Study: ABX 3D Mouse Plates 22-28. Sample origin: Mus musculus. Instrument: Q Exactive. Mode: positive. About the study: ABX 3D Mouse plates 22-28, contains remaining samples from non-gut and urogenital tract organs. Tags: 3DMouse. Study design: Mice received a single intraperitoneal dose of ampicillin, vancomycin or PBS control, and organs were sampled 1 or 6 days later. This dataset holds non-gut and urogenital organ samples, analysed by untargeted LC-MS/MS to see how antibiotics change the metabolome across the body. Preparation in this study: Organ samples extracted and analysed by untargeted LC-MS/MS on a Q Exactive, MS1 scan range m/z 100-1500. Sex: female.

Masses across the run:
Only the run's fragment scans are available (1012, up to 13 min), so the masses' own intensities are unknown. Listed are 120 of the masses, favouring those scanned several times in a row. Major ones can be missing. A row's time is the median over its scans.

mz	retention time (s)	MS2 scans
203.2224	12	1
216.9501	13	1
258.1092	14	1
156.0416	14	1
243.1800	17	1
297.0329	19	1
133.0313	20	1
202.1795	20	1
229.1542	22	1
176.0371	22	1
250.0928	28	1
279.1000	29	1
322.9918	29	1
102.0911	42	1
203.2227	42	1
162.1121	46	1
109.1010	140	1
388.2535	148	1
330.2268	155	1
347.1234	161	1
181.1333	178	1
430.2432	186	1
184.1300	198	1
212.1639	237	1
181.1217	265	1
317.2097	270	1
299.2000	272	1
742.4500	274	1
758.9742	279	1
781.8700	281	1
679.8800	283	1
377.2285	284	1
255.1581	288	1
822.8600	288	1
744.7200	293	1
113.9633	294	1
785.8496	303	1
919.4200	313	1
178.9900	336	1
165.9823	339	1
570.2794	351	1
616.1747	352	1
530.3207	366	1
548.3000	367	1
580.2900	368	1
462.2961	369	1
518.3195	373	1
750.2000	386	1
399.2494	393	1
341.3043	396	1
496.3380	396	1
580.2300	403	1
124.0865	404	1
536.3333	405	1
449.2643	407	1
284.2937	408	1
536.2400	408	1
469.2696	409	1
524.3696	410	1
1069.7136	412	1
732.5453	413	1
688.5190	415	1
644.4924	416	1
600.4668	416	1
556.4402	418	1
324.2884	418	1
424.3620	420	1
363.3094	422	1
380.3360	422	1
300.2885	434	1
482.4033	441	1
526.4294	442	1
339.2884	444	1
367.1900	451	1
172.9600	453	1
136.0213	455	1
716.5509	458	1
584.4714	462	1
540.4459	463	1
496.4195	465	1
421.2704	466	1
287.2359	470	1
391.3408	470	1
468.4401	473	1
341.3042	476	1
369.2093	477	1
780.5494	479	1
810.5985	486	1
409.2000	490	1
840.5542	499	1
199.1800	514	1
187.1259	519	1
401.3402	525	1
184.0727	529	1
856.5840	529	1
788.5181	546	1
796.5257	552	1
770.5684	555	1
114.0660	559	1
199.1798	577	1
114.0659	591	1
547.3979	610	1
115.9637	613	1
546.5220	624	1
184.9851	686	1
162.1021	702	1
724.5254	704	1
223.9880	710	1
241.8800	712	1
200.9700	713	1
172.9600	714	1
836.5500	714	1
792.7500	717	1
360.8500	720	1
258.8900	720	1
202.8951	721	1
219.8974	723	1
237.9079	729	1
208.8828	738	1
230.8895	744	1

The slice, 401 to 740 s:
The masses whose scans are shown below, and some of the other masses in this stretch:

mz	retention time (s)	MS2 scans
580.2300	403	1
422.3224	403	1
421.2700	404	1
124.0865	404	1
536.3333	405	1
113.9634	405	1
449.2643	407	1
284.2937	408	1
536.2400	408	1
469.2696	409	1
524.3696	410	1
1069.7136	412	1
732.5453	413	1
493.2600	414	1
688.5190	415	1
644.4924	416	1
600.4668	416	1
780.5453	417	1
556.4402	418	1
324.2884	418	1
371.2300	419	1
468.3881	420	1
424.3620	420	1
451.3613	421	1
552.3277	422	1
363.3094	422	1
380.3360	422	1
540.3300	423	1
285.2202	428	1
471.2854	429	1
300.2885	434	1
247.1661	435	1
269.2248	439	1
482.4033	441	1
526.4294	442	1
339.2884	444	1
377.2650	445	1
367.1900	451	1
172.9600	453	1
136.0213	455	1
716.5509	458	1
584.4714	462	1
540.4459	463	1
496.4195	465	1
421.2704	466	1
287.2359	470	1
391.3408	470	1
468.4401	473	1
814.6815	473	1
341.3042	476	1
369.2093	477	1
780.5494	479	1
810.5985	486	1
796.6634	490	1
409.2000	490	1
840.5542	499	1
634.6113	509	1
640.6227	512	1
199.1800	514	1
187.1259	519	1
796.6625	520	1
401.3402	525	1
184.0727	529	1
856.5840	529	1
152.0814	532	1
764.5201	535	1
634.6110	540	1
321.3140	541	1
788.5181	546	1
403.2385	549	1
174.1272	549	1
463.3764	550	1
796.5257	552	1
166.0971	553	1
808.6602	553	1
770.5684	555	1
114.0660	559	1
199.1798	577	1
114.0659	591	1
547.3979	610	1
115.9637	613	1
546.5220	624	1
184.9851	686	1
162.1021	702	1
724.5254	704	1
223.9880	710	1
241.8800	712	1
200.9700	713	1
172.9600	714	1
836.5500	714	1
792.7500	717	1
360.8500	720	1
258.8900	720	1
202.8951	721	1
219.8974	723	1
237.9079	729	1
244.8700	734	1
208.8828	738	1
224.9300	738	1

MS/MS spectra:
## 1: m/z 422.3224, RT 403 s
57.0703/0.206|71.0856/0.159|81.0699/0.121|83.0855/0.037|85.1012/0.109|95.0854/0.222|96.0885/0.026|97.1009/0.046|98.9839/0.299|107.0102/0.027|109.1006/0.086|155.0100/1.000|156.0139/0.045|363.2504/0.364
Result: Composition C23H45NNaO4+; not identified further. Confidence 0.96. Class: Fatty Acyls.
Fragment ions:
- 57.0703: C4H9+
- 71.0856: C5H11+
- 81.0699: C6H9+
- 85.1012: C6H13+
- 95.0854: C7H11+
- 97.1009: C7H13+
- 109.1006: C8H13+
- 363.2504: C20H36NaO4+ loss of C3H9N

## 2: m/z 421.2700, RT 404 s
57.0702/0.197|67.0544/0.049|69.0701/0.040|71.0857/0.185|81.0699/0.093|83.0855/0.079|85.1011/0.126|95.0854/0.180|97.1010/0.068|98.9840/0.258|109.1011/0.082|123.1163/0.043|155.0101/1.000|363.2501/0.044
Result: Best ion formula, uncertain: C23H42KO4+. Another ion of the same compound would help confirm this. Confidence 0.89.
Fragment ions:
- 57.0702: C4H9+
- 67.0544: C5H7+
- 71.0857: C5H11+
- 81.0699: C6H9+
- 83.0855: C6H11+
- 85.1011: C6H13+
- 95.0854: C7H11+
- 97.1010: C7H13+
- 98.9840: C2H4KO2+
- 109.1011: C8H13+
- 123.1163: C9H15+
- 155.0101: C5H8KO3+

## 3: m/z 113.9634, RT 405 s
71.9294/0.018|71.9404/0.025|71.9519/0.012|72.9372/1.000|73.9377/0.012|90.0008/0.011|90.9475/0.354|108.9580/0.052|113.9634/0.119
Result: Likely inorganic or metal-containing ion. Confidence 0.80.

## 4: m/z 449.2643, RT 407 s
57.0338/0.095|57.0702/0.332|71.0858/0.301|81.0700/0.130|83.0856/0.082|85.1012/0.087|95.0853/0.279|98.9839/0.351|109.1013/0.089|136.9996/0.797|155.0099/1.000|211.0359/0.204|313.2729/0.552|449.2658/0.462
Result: Fragments with one fitting formula: 109.1013 C8H13+, 95.0853 C7H11+, 85.1012 C6H13+, 83.0856 C6H11+, 81.0700 C6H9+, 71.0858 C5H11+, 57.0702 C4H9+, 57.0338 C3H5O+. Tentative formulas, best first: C22H42O7P+ 0.37. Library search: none.

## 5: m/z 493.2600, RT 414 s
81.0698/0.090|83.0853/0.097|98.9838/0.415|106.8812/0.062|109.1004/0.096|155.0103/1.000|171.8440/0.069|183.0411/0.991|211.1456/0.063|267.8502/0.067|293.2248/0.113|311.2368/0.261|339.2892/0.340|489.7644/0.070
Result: Fragments with one fitting formula: 109.1004 C8H13+, 83.0853 C6H11+, 81.0698 C6H9+. No confident formula. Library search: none.

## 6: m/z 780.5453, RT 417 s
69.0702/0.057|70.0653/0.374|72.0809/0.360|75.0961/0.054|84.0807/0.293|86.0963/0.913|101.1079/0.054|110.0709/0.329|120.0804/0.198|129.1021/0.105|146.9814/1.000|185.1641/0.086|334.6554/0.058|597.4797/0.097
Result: Fragments with one fitting formula: 129.1021 C6H13N2O+, 120.0804 C8H10N+, 110.0709 C5H8N3+, 86.0963 C5H12N+, 84.0807 C5H10N+, 72.0809 C4H10N+, 70.0653 C4H8N+, 69.0702 C5H9+. No confident formula. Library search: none.

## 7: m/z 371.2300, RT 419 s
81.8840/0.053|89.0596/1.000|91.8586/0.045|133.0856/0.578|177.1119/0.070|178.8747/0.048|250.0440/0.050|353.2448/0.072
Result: Fragments with one fitting formula: 133.0856 C6H13O3+, 89.0596 C4H9O2+. No confident formula. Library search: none.

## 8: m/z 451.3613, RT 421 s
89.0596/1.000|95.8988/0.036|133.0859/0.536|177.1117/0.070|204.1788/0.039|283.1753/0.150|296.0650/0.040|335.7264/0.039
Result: [M+H]+ of C24H50O7; a weak lead is Hexaethylene glycol monododecyl ether, CCCCCCCCCCCCOCCOCCOCCOCCOCCOCCO or something close to it. Confidence 0.54. Class: Organooxygen compounds.
Fragment ions:
- 283.1753: C12H27O7+

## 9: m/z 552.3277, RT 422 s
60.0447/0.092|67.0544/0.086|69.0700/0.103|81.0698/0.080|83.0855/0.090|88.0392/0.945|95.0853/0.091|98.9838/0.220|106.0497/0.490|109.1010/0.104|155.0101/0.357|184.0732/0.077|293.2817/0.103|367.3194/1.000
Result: A weak lead: LPS 20:1, C26H50NO9P, [M+H]+. Confidence 0.59.
Fragment ions:
- 60.0447: C2H6NO+
- 67.0544: C5H7+
- 69.0700: C5H9+
- 81.0698: C6H9+
- 83.0855: C6H11+
- 88.0392: C3H6NO2+
- 95.0853: C7H11+
- 98.9838: H4O4P+
- 106.0497: C3H8NO3+
- 109.1010: C8H13+
- 155.0101: C3H8O5P+
- 184.0732: C5H15NO4P+
- 367.3194: C23H43O3+

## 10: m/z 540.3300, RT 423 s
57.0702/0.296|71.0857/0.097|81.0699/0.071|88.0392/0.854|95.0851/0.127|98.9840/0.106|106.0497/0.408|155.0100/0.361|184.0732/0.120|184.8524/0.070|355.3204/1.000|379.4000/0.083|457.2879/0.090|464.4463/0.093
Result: A weak lead: LPS 19:0, C25H50NO9P, [M+H]+. Confidence 0.65.
Fragment ions:
- 57.0702: C4H9+
- 71.0857: C5H11+
- 81.0699: C6H9+
- 88.0392: C3H6NO2+
- 95.0851: C7H11+
- 98.9840: H4O4P+
- 106.0497: C3H8NO3+
- 155.0100: C3H8O5P+
- 184.0732: C5H15NO4P+
- 355.3204: C22H43O3+

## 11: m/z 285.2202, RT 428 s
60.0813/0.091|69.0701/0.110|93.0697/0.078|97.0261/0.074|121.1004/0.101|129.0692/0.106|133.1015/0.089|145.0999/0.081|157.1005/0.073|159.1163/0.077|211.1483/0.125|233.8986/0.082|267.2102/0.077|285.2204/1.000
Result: C20H29O+; most likely C20H28O as [M+H]+. No structure assigned. Confidence 0.80. Class: Prenol lipids.
Candidates, with the chance of each:
- 3,4-didehydro retinol, CC(C=CC1=C(C)C=CCC1(C)C)=CC=CC(C)=CCO as [M+H]+, p=32%
- 4-hydroxyretinol, CC(C=CC1=C(C)C(O)CCC1(C)C)=CC=CC(C)=CCO as [M+H-H2O]+, p=4%
- none of these, p=64%
Fragment ions:
- 69.0701: C5H9+
- 93.0697: C7H9+
- 121.1004: C9H13+
- 129.0692: C10H9+
- 133.1015: C10H13+
- 145.0999: C11H13+
- 157.1005: C12H13+
- 159.1163: C12H15+
- 211.1483: C16H19+ loss of C4H10O
- 267.2102: C20H27+ loss of H2O
- 285.2204: precursor

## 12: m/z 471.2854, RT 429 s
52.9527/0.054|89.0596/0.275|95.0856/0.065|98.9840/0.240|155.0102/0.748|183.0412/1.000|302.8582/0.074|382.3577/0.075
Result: Tentative formulas, best first: C25H44O6P+ 0.61; C30H40NaO3+ 0.09. If right, neutral C25H43O6P, [M+H]+. If C25H44O6P+: assigned ions: 183.0412 C5H12O5P+, 155.0102 C3H8O5P+, 98.9840 H4O4P+, 95.0856 C7H11+. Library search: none.

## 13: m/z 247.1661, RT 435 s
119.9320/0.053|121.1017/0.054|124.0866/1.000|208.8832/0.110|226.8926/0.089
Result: C12H19N6+; most likely C6H9N3 as [2M+H]+. No structure assigned. Another ion of the same compound would help confirm this. Confidence 0.76.
Fragment ions:
- 124.0866: C6H10N3+

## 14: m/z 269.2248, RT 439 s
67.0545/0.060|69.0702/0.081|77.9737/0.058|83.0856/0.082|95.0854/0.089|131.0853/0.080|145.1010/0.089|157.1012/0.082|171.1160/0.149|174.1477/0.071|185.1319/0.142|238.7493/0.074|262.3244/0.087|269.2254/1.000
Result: Composition C20H29+; not identified further. A better scan would help confirm this. Confidence 0.91.
Fragment ions:
- 67.0545: C5H7+
- 69.0702: C5H9+
- 83.0856: C6H11+
- 95.0854: C7H11+
- 131.0853: C10H11+
- 145.1010: C11H13+
- 157.1012: C12H13+
- 171.1160: C13H15+ loss of C7H14
- 185.1319: C14H17+ loss of C6H12
- 269.2254: precursor

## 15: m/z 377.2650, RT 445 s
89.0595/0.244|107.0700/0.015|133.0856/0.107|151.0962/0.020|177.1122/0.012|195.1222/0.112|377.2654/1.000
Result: A weak lead: MG 18:2, C21H38O4, [M+Na]+. Another ion of the same compound would help confirm this. Confidence 0.53.
Fragment ions:
- 107.0700: C4H11O3+
- 151.0962: C6H15O4+
- 377.2654: precursor

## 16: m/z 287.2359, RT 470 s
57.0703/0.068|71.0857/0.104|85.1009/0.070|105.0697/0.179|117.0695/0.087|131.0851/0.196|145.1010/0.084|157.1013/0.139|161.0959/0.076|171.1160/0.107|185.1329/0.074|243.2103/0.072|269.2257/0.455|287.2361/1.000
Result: Composition C20H31O+; not identified further. Confidence 1.00.
Fragment ions:
- 57.0703: C4H9+
- 71.0857: C5H11+
- 85.1009: C6H13+
- 105.0697: C8H9+
- 117.0695: C9H9+
- 131.0851: C10H11+
- 145.1010: C11H13+
- 157.1013: C12H13+
- 161.0959: C11H13O+
- 171.1160: C13H15+
- 185.1329: C14H17+
- 243.2103: C18H27+ loss of C2H4O
- 269.2257: C20H29+ loss of H2O
- 287.2361: precursor

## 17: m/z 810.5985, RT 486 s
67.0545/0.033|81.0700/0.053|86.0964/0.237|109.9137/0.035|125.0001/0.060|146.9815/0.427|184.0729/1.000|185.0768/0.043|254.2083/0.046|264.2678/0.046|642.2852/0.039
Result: C46H85NO8P+; most likely C46H84NO8P as [M+H]+. No structure assigned. Confidence 0.91. Class: Glycerophospholipids.
Fragment ions:
- 81.0700: C6H9+
- 86.0964: C5H12N+
- 125.0001: C2H6O4P+
- 184.0729: C5H15NO4P+
- 264.2678: C18H34N+

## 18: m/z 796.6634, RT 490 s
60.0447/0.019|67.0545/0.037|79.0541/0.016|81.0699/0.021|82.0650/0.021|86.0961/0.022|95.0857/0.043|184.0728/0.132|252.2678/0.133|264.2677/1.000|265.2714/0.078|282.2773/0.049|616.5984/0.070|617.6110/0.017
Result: [M+H]+ of HexCer 18:1;O2/23:1, C47H89NO8 (rule-based lipid annotation).
Fragment ions:
- 95.0857: C7H11+
- 252.2678: C17H34N+
- 264.2677: C18H34N+

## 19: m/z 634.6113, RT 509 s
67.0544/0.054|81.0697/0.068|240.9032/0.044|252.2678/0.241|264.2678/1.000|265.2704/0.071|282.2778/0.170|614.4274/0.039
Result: Cer 18:1;O2/23:1, C41H79NO3, [M+H]+; ceramide by its class-specific fragments.
Fragment ions:
- 67.0544: C5H7+
- 81.0697: C6H9+
- 252.2678: C17H34N+
- 264.2678: C18H34N+
- 282.2778: C18H36NO+

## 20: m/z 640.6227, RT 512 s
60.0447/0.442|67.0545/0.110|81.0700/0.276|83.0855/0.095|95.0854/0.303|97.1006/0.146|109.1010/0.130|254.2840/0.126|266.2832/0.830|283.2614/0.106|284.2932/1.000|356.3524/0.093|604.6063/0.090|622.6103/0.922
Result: C40H82NO4+; most likely C40H81NO4 as [M+H]+. No structure assigned. Confidence 0.95. Class: Sphingolipids.
Fragment ions:
- 60.0447: C2H6NO+
- 67.0545: C5H7+
- 81.0700: C6H9+
- 83.0855: C6H11+
- 95.0854: C7H11+
- 97.1006: C7H13+
- 109.1010: C8H13+
- 254.2840: C17H36N+
- 266.2832: C18H36N+
- 283.2614: C18H35O2+
- 284.2932: C18H38NO+
- 356.3524: C22H46NO2+
- 622.6103: C40H80NO3+ loss of H2O

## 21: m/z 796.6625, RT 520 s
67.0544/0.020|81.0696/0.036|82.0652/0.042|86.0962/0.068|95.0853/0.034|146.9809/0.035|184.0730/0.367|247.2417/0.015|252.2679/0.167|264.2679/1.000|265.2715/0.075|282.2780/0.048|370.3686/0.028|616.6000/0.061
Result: Level 3: HexCer 18:1;O2/23:1 | C47H89NO8 | [M+H]+.
Fragment ions:
- 82.0652: C5H8N+
- 252.2679: C17H34N+
- 264.2679: C18H34N+
- 282.2780: C18H36NO+
- 616.6000: C41H78NO2+

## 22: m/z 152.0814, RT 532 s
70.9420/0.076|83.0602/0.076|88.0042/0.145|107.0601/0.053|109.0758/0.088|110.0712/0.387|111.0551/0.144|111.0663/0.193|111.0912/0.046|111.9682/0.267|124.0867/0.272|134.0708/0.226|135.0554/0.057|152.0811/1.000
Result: Composition C7H10N3O+; not identified further. Confidence 1.00.
Fragment ions:
- 83.0602: C4H7N2+ loss of C3H3NO
- 107.0601: C6H7N2+ loss of CH3NO
- 109.0758: C6H9N2+ loss of HNCO
- 110.0712: C5H8N3+ loss of C2H2O
- 111.0551: C5H7N2O+ loss of C2H3N
- 124.0867: C6H10N3+ loss of CO
- 134.0708: C7H8N3+ loss of H2O
- 135.0554: C7H7N2O+ loss of NH3
- 152.0811: precursor

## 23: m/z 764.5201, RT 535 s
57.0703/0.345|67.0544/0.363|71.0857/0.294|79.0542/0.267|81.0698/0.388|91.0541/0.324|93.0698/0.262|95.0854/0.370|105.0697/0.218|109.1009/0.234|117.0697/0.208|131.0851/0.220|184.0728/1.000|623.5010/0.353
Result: Composition C43H75NO8P+; not identified further. Confidence 0.95.
Fragment ions:
- 57.0703: C4H9+
- 67.0544: C5H7+
- 71.0857: C5H11+
- 79.0542: C6H7+
- 81.0698: C6H9+
- 91.0541: C7H7+
- 93.0698: C7H9+
- 95.0854: C7H11+
- 105.0697: C8H9+
- 109.1009: C8H13+
- 117.0697: C9H9+
- 131.0851: C10H11+
- 184.0728: C5H15NO4P+
- 623.5010: C41H67O4+

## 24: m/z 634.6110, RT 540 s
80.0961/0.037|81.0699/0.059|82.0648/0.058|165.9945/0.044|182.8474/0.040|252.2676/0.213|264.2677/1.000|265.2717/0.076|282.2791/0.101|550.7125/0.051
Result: Lipid: Cer 18:1;O2/23:1 (C41H79NO3, [M+H]+).
Fragment ions:
- 81.0699: C6H9+
- 82.0648: C5H8N+
- 252.2676: C17H34N+
- 264.2677: C18H34N+
- 282.2791: C18H36NO+

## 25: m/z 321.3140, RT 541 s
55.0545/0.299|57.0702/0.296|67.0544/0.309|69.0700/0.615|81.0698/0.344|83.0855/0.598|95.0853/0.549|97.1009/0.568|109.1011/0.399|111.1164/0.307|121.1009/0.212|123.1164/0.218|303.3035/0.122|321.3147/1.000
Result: Composition C22H41O+; not identified further. Confidence 1.00. Class: Fatty Acyls.
Fragment ions:
- 55.0545: C4H7+
- 57.0702: C4H9+
- 67.0544: C5H7+
- 69.0700: C5H9+
- 81.0698: C6H9+
- 83.0855: C6H11+
- 95.0853: C7H11+
- 97.1009: C7H13+
- 109.1011: C8H13+
- 111.1164: C8H15+
- 121.1009: C9H13+
- 123.1164: C9H15+
- 303.3035: C22H39+ loss of H2O
- 321.3147: precursor

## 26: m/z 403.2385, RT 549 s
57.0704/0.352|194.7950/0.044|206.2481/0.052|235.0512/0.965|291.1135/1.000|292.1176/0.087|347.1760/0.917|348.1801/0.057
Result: C24H36O3P+; most likely C24H35O3P as [M+H]+. No structure assigned. Confidence 0.97. Class: Benzene and substituted derivatives.
Candidates for C24H35O3P [M+H]+, with the chance of each:
- CC(C)(C)c1ccc(OP(O)Oc2ccc(C(C)(C)C)cc2C(C)(C)C)cc1, p=12%
- CC(C)(C)c1ccc(OP(O)Oc2ccccc2C(C)(C)C)c(C(C)(C)C)c1, p=9%
- CCCCOP(Oc1ccc(C(C)(C)C)cc1)Oc1ccc(C(C)(C)C)cc1 (in silico), p=4%
- none of these, p=75%
Fragment ions:
- 57.0704: C4H9+
- 235.0512: C12H12O3P+
- 291.1135: C16H20O3P+
- 347.1760: C20H28O3P+ loss of C4H8

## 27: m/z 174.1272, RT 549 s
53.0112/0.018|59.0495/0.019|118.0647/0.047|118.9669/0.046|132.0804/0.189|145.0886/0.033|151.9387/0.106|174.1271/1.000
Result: Composition C12H16N+; not identified further. Confidence 0.91.
Fragment ions:
- 118.0647: C8H8N+ loss of C4H8
- 132.0804: C9H10N+ loss of C3H6
- 145.0886: C10H11N+•
- 174.1271: precursor

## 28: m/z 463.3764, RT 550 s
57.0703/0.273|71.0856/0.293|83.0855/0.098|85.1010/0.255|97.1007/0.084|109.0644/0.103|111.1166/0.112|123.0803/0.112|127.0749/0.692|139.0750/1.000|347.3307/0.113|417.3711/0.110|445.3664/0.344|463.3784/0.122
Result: Composition C29H51O4+; not identified further. Confidence 0.98.
Fragment ions:
- 57.0703: C4H9+
- 71.0856: C5H11+
- 83.0855: C6H11+
- 85.1010: C6H13+
- 97.1007: C7H13+
- 109.0644: C7H9O+
- 111.1166: C8H15+
- 123.0803: C8H11O+
- 127.0749: C7H11O2+
- 139.0750: C8H11O2+
- 347.3307: C24H43O+
- 417.3711: C28H49O2+ loss of CH2O2
- 445.3664: C29H49O3+ loss of H2O
- 463.3784: precursor

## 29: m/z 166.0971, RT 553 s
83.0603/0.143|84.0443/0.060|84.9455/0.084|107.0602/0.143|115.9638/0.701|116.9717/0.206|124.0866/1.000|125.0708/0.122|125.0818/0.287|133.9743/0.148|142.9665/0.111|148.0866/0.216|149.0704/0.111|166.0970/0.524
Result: C8H12N3O+; most likely C8H11N3O as [M+H]+. No structure assigned. Confidence 0.93.
Fragment ions:
- 83.0603: C4H7N2+ loss of C4H5NO
- 84.0443: C4H6NO+ loss of C4H6N2
- 107.0602: C6H7N2+ loss of C2H5NO
- 124.0866: C6H10N3+ loss of C2H2O
- 125.0708: C6H9N2O+ loss of C2H3N
- 148.0866: C8H10N3+ loss of H2O
- 149.0704: C8H9N2O+ loss of NH3
- 166.0970: precursor

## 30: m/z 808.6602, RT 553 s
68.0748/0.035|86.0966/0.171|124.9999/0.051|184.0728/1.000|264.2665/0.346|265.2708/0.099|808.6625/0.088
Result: Fragments are those of a hexosylceramide. Mass fits HexCer 18:1;O2/24:2, C48H89NO8, as [M+H]+.

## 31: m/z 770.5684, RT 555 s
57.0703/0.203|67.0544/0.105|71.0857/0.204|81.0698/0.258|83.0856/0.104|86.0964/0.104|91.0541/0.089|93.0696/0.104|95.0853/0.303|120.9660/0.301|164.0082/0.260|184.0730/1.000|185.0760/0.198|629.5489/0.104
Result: Composition C43H81NO8P+; not identified further. Confidence 0.99. Class: Glycerophospholipids.
Fragment ions:
- 57.0703: C4H9+
- 67.0544: C5H7+
- 71.0857: C5H11+
- 81.0698: C6H9+
- 83.0856: C6H11+
- 86.0964: C5H12N+
- 91.0541: C7H7+
- 93.0696: C7H9+
- 95.0853: C7H11+
- 184.0730: C5H15NO4P+
- 629.5489: C41H73O4+

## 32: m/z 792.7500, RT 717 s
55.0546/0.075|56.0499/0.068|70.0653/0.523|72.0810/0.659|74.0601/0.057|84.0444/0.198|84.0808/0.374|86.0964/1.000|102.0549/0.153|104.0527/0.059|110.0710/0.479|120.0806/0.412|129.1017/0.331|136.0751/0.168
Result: Fragments with one fitting formula: 136.0751 C8H10NO+, 129.1017 C6H13N2O+, 120.0806 C8H10N+, 110.0710 C5H8N3+, 102.0549 C4H8NO2+, 86.0964 C5H12N+, 84.0808 C5H10N+, 84.0444 C4H6NO+, 74.0601 C3H8NO+, 72.0810 C4H10N+, 70.0653 C4H8N+, 56.0499 C3H6N+, 55.0546 C4H7+. No confident formula. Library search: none.

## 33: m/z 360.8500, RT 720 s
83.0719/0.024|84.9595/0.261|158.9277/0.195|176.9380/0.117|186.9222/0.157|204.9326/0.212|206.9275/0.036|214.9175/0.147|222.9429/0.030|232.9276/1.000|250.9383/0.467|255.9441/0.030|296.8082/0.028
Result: Likely inorganic or metal-containing ion. Confidence 0.80.

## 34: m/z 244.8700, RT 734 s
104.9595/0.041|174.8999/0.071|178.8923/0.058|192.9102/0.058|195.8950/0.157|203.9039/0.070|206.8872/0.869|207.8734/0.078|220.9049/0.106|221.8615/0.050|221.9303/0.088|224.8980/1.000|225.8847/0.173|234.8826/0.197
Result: Likely inorganic or metal-containing ion. Confidence 0.80.

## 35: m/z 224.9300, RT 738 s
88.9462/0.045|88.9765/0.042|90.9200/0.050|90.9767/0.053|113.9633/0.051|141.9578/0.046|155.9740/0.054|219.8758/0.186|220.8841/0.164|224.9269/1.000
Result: Likely inorganic or metal-containing ion. Confidence 0.80.

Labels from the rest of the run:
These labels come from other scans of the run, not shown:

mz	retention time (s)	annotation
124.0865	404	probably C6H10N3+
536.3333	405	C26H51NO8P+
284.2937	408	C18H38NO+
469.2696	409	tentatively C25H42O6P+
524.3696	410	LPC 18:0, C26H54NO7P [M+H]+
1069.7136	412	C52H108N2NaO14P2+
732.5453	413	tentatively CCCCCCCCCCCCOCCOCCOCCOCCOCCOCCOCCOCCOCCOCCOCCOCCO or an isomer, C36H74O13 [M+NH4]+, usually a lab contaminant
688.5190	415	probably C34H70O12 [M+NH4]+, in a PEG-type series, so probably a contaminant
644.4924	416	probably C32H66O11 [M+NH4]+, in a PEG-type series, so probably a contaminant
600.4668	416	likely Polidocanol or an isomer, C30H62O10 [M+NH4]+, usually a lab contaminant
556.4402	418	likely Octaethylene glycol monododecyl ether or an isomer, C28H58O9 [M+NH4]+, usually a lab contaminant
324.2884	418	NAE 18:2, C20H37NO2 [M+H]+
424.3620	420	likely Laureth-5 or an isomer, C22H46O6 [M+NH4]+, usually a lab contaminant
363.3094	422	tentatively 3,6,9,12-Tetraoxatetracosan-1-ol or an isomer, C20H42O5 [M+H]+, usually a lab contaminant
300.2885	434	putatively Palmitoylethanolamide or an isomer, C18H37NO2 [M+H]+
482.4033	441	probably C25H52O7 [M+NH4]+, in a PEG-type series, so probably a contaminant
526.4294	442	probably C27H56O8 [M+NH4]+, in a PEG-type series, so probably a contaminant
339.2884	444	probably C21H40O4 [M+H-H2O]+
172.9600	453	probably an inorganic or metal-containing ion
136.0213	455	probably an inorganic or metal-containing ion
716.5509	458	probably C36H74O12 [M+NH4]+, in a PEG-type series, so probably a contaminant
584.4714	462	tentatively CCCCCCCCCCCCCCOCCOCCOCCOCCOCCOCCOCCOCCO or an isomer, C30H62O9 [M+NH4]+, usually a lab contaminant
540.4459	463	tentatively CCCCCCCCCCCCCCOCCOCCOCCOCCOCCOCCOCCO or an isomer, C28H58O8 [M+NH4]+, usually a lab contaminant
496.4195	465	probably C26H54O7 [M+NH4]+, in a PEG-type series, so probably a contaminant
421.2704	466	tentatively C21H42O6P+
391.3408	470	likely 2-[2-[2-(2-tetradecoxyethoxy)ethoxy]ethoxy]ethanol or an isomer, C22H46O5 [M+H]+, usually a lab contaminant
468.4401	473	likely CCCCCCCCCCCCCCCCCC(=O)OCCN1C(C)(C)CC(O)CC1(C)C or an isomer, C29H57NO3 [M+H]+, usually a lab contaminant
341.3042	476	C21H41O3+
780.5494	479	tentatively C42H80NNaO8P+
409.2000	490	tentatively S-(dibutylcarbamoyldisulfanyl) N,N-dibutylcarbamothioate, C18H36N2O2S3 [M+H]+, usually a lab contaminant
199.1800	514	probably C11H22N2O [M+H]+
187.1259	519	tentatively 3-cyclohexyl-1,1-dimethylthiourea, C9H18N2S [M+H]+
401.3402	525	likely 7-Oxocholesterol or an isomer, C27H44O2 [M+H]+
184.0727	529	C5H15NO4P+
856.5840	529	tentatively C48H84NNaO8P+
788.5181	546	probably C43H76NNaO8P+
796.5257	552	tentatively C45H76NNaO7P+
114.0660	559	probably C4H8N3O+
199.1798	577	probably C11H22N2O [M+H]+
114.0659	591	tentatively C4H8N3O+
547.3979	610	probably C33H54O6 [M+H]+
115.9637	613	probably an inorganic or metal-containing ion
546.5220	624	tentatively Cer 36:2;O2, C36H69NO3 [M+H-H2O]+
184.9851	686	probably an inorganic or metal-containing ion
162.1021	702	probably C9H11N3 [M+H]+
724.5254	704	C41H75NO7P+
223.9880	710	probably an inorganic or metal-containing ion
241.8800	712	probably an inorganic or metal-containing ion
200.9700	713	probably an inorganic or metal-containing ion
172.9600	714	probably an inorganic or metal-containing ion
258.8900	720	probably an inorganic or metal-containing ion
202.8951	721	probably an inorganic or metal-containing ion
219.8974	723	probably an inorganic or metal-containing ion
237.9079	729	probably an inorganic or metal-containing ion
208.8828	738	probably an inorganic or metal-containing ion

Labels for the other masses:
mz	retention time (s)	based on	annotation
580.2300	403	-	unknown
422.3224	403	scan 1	C23H45NNaO4+
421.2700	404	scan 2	tentatively C23H42KO4+
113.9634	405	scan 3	probably an inorganic or metal-containing ion
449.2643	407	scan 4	unknown
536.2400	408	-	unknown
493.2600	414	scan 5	unknown
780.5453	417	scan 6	unknown
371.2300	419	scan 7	unknown
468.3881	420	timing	probably [M+NH4]+ of the molecule that gives 451.3613 (tentatively Hexaethylene glycol monododecyl ether or an isomer), usually a lab contaminant
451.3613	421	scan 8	tentatively Hexaethylene glycol monododecyl ether or an isomer, C24H50O7 [M+H]+, usually a lab contaminant
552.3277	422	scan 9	tentatively LPS 20:1, C26H50NO9P [M+H]+
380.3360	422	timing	probably [M+NH4]+ of the molecule that gives 363.3094 (tentatively 3,6,9,12-Tetraoxatetracosan-1-ol or an isomer), usually a lab contaminant
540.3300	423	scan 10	tentatively LPS 19:0, C25H50NO9P [M+H]+
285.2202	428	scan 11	probably C20H28O [M+H]+
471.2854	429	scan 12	unknown
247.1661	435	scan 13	probably C6H9N3 [2M+H]+
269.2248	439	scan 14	probably C20H29+
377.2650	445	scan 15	tentatively MG 18:2, C21H38O4 [M+Na]+
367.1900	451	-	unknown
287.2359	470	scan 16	C20H31O+
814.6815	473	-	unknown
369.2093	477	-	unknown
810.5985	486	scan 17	probably C46H84NO8P [M+H]+
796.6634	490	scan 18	HexCer 18:1;O2/23:1, C47H89NO8 [M+H]+
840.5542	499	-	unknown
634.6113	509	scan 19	Cer 18:1;O2/23:1, C41H79NO3 [M+H]+
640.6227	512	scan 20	probably C40H81NO4 [M+H]+
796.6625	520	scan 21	HexCer 18:1;O2/23:1, C47H89NO8 [M+H]+
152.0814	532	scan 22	C7H10N3O+
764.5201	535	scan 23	C43H75NO8P+
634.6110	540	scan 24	Cer 18:1;O2/23:1, C41H79NO3 [M+H]+
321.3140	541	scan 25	C22H41O+
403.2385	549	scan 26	probably C24H35O3P [M+H]+
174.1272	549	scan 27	C12H16N+
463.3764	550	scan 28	C29H51O4+
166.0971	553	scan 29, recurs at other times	probably C8H11N3O [M+H]+ (perhaps background, or a peak's tail)
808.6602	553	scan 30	HexCer 18:1;O2/24:2, C48H89NO8 [M+H]+
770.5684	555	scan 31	C43H81NO8P+
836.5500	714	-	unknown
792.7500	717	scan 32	unknown
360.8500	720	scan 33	probably an inorganic or metal-containing ion
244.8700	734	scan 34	probably an inorganic or metal-containing ion
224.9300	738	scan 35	probably an inorganic or metal-containing ion

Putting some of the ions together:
- At 421 s, 2 masses probably come from one molecule, tentatively Hexaethylene glycol monododecyl ether or an isomer (C24H50O7), usually a lab contaminant: 451.3613 [M+H]+ and 468.3881 [M+NH4]+.
- At 422 s, 2 masses probably come from one molecule, tentatively 3,6,9,12-Tetraoxatetracosan-1-ol or an isomer (C20H42O5), usually a lab contaminant: 363.3094 [M+H]+ and 380.3360 [M+NH4]+.